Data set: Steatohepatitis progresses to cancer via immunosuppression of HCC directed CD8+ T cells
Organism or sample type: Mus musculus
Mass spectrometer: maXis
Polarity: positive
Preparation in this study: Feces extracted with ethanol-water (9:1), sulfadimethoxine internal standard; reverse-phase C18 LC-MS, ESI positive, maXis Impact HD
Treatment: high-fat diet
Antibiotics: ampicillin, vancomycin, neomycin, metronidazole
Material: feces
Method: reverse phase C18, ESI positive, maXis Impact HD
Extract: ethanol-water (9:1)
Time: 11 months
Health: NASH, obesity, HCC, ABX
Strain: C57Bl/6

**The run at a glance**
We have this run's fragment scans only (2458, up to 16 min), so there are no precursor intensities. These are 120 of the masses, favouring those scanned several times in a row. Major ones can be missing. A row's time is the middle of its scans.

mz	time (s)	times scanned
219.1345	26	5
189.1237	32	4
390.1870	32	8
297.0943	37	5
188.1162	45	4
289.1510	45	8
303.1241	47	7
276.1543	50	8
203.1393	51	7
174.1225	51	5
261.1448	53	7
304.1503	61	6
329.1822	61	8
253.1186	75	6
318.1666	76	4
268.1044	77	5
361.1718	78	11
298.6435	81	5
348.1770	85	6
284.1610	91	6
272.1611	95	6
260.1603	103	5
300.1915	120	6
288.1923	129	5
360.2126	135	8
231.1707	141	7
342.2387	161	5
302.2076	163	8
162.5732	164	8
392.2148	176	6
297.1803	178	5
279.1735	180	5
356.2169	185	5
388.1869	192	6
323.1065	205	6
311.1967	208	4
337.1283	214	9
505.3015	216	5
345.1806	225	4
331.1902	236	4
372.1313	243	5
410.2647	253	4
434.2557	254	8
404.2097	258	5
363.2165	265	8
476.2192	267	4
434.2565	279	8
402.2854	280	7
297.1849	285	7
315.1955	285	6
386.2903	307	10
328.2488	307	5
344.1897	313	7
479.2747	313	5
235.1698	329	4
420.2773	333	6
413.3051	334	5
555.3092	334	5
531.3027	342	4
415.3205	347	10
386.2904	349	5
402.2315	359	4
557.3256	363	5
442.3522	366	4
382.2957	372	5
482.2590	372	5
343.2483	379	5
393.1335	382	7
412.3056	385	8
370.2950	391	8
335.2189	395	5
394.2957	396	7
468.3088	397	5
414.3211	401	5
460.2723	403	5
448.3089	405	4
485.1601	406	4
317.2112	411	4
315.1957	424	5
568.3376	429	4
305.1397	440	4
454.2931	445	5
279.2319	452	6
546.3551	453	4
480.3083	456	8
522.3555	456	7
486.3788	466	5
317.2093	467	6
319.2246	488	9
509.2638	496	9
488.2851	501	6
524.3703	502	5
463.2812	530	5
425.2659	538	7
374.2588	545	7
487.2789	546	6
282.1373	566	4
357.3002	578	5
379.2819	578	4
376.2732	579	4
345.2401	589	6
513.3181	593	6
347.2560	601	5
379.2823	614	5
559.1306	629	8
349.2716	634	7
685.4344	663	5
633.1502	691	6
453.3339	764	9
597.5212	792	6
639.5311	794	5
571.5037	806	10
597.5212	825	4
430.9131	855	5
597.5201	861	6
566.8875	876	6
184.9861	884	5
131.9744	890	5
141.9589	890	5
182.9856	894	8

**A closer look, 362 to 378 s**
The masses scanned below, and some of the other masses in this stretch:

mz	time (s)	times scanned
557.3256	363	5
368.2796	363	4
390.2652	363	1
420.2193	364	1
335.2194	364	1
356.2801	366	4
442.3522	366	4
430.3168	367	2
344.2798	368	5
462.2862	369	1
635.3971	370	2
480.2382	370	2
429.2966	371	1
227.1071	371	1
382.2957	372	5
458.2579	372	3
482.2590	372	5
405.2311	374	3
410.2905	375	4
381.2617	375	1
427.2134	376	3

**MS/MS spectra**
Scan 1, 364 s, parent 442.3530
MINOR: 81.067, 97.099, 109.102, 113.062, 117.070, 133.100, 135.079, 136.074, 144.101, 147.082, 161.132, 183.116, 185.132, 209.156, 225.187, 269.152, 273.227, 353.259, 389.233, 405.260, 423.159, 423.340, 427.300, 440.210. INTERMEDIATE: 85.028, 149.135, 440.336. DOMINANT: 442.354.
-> Level 3: CAR 18:1;O | C25H47NO5 | [M+H]+.
Peak formulas, by exact mass: 85.028 = C4H5O2+; 109.102 = C8H13+; 117.070 = C9H9+; 133.100 = C10H13+; 135.079 = C9H11O+; 136.074 = C8H10NO+; 144.101 = C7H14NO2+; 147.082 = C10H11O+; 149.135 = C11H17+; 161.132 = C12H17+; 183.116 = C14H15+; 185.132 = C14H17+; 209.156 = C13H21O2+; 225.187 = C14H25O2+; 442.354 = C25H48NO5+ precursor

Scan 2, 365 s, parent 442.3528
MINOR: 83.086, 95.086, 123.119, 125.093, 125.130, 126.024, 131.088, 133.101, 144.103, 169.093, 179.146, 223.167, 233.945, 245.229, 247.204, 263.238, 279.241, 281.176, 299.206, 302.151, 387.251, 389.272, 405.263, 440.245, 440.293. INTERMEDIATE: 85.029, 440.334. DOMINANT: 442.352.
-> Level 3: CAR 18:1;O | C25H47NO5 | [M+H]+. The places of the oxygens and of any double bond are not determined.
Peak formulas, by exact mass: 83.086 = C6H11+; 85.029 = C4H5O2+; 95.086 = C7H11+; 123.119 = C9H15+; 133.101 = C10H13+; 144.103 = C7H14NO2+; 223.167 = C14H23O2+; 263.238 = C18H31O+; 442.352 = C25H48NO5+ precursor

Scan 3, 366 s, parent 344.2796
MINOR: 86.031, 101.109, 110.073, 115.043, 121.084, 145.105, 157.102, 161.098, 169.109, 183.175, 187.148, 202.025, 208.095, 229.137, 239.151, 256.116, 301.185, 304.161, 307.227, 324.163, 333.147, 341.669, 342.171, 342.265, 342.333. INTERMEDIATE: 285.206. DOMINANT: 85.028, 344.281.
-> Ion formula C19H38NO4+; adduct and structure open. Likely class: Fatty Acyls.
Peak formulas, by exact mass: 85.028 = C4H5O2+; 161.098 = C11H13O+; 183.175 = C12H23O+; 187.148 = C14H19+; 285.206 = C16H29O4+; 344.281 = C19H38NO4+ precursor

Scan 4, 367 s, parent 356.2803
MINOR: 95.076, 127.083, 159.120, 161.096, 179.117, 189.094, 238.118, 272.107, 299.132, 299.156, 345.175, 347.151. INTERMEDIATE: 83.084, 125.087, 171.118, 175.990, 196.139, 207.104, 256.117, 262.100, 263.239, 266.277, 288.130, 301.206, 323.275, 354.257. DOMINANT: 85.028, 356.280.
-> Level 3: CAR 13:1 | C20H37NO4 | [M+H]+. Double-bond position and branching are not determined.
Peak formulas, by exact mass: 83.084 = C6H11+; 85.028 = C4H5O2+; 161.096 = C11H13O+; 171.118 = C13H15+; 263.239 = C18H31O+; 356.280 = C20H38NO4+ precursor

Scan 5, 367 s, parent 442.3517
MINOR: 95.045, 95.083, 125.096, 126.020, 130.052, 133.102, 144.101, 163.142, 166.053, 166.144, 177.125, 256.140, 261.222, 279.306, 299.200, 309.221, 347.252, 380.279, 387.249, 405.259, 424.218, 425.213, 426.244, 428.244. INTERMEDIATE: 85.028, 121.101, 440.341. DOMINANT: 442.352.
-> CAR 18:1;O, C25H47NO5, [M+H]+; acylcarnitine by its class-specific fragments.
Peak formulas, by exact mass: 85.028 = C4H5O2+; 121.101 = C9H13+; 125.096 = C8H13O+; 126.020 = C5H4NO3+; 133.102 = C10H13+; 144.101 = C7H14NO2+; 279.306 = C20H39+; 380.279 = C22H38NO4+; 442.352 = C25H48NO5+ precursor

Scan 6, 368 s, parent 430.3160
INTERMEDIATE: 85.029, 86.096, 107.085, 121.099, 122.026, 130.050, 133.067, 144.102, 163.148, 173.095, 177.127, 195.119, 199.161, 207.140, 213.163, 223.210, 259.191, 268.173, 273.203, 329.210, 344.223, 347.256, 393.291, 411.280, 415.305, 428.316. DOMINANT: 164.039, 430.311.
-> CAR 16:1;O2, C23H43NO6, [M+H]+; acylcarnitine by its class-specific fragments. Only the carbons, unsaturation and extra oxygens of the chain are known.
Peak formulas, by exact mass: 85.029 = C4H5O2+; 86.096 = C5H12N+; 107.085 = C8H11+; 130.050 = C5H8NO3+; 144.102 = C7H14NO2+; 163.148 = C12H19+; 173.095 = C12H13O+; 177.127 = C12H17O+; 207.140 = C13H19O2+; 213.163 = C16H21+; 259.191 = C14H27O4+; 347.256 = C22H35O3+

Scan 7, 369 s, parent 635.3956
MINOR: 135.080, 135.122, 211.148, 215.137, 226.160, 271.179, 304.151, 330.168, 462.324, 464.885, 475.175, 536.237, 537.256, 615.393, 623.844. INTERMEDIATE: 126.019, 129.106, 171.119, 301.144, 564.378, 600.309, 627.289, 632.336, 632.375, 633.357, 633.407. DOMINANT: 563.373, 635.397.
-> Ion formula probably C30H60NaO12+. Another ion of the same compound would help confirm this.

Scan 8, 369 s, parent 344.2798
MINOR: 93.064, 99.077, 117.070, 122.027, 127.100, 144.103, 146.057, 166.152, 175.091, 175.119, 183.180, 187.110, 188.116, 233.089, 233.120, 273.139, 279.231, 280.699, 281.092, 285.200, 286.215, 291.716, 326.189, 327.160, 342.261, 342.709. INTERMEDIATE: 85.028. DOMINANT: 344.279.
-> Ion formula C19H38NO4+; adduct and structure open. Likely class: Fatty Acyls.
Peak formulas, by exact mass: 85.028 = C4H5O2+; 144.103 = C7H14NO2+; 279.231 = C18H31O2+; 344.279 = C19H38NO4+ precursor

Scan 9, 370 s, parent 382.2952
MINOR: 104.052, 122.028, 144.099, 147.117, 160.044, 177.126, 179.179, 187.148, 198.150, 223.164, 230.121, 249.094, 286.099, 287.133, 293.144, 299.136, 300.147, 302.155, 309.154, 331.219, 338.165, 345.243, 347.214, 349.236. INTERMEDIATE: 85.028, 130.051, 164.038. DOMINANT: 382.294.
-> Ion formula probably C22H40NO4+.

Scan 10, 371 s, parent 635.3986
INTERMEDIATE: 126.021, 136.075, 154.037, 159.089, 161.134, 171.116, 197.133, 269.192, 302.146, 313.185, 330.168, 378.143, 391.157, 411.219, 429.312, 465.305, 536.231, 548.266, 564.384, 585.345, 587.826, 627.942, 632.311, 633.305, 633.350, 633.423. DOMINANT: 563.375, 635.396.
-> Ion formula probably C30H60NaO12+. Another ion of the same compound would help confirm this.
Peak formulas, by exact mass: 161.134 = C12H17+; 197.133 = C15H17+; 269.192 = C19H25O+; 313.185 = C13H29O8+; 391.157 = C15H28NaO10+; 411.219 = C18H35O10+; 465.305 = C23H45O9+; 635.396 = C30H60NaO12+ precursor

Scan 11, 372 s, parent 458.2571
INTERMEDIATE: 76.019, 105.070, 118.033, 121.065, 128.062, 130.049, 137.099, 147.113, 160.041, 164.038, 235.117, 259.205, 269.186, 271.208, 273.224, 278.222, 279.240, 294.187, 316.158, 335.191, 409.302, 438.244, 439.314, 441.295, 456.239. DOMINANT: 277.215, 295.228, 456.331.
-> Ion formula probably C23H40NO6S+.

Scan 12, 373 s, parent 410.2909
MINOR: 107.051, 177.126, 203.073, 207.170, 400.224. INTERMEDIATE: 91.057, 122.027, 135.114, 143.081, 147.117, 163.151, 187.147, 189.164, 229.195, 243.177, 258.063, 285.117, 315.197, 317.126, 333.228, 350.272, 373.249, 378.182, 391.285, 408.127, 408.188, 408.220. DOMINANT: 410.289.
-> Ion formula probably C23H40NO5+. This scan alone may not settle the call.

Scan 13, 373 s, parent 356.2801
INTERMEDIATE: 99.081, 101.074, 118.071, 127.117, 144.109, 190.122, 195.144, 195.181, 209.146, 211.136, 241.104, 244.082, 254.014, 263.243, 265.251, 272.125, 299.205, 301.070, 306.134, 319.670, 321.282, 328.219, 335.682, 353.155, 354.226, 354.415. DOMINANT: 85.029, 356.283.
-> Ion formula probably C20H38NO4+.

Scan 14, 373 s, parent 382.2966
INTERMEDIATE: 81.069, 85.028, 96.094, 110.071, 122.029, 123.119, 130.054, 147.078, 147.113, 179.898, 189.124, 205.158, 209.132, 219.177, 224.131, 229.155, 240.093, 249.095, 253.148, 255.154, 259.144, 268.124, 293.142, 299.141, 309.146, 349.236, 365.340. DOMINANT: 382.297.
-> Ion formula probably C22H40NO4+. This scan alone may not settle the call.

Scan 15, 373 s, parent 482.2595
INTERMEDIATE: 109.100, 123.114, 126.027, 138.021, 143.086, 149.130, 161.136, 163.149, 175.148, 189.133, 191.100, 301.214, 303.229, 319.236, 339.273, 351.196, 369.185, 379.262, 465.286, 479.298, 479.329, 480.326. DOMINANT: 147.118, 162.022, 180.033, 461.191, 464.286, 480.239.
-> Ion formula probably C21H40NO11+. This spectrum alone may not be enough to confirm it. Much of the strong signal is not assigned to this ion.

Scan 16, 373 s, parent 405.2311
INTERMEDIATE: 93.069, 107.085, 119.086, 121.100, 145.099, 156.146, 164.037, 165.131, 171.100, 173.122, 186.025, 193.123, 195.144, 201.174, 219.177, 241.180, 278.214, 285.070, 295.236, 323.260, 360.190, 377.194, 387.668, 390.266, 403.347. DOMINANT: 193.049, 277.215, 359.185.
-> Small ions: 119.086 C9H11+. No formula scored well. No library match.

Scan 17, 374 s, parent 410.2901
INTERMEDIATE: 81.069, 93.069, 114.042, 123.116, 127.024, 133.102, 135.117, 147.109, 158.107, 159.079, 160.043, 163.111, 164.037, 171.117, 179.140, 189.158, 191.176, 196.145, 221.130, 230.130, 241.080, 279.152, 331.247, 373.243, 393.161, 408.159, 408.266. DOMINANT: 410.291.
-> Ion formula probably C23H40NO5+. This scan alone may not settle the call.

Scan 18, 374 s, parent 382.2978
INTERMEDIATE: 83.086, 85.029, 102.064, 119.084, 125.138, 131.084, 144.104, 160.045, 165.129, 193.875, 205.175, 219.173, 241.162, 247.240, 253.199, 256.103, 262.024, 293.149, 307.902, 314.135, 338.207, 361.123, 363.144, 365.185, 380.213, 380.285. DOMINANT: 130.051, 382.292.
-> Ion formula probably C22H40NO4+. This scan alone may not settle the call.

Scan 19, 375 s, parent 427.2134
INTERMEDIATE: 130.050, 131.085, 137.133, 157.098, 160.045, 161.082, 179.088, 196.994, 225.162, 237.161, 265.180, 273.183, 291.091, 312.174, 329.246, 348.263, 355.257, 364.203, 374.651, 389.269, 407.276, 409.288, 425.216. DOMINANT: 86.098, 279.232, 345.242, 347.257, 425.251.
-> Losses from the precursor: SO3 to 347.257. Small ions: 137.133 C10H17+, 86.098 C5H12N+. Commonly read as 86.098 (leucine or isoleucine immonium), though other structures fit. No formula scored well. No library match.

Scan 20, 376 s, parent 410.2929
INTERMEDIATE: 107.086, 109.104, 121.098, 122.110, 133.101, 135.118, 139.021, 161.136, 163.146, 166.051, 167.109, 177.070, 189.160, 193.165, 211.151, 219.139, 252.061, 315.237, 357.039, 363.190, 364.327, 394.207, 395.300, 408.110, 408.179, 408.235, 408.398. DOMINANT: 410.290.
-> Ion formula probably C23H40NO5+. This scan alone may not settle the call.

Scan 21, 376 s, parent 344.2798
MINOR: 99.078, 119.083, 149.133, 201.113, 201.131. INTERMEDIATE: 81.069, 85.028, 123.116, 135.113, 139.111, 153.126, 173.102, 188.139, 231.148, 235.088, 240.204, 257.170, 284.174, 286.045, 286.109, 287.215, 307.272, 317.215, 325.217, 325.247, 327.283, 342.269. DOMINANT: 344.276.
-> Ion formula probably C19H38NO4+.

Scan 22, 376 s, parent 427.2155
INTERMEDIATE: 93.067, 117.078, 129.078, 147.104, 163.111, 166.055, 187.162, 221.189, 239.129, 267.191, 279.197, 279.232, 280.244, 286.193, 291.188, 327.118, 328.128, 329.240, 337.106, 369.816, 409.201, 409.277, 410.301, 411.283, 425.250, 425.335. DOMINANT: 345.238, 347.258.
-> Ion formula probably C20H36NaO6S+. This scan alone may not settle the call.

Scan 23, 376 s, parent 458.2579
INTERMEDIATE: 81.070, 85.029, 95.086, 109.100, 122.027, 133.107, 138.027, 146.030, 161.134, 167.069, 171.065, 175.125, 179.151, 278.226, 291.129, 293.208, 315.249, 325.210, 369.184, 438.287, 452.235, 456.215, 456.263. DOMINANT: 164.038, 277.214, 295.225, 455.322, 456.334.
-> Ion formula probably C23H40NO6S+.

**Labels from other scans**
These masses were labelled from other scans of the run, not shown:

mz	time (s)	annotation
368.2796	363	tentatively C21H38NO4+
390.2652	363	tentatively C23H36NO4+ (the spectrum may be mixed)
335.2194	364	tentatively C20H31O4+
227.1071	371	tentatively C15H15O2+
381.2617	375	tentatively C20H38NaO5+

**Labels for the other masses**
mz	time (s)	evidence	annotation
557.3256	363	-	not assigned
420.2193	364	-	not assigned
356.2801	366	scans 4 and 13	CAR 13:1, C20H37NO4 [M+H]+
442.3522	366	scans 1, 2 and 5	CAR 18:1;O, C25H47NO5 [M+H]+
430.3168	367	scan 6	CAR 16:1;O2, C23H43NO6 [M+H]+
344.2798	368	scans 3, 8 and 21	C19H38NO4+
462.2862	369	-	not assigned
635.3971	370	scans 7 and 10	tentatively C30H60NaO12+
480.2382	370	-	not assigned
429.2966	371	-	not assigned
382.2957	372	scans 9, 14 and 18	tentatively C22H40NO4+
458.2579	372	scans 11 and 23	tentatively C23H40NO6S+
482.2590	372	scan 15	tentatively C21H40NO11+ (the spectrum may be mixed)
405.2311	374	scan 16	not assigned
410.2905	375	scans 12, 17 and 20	tentatively C23H40NO5+
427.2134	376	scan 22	tentatively C20H36NaO6S+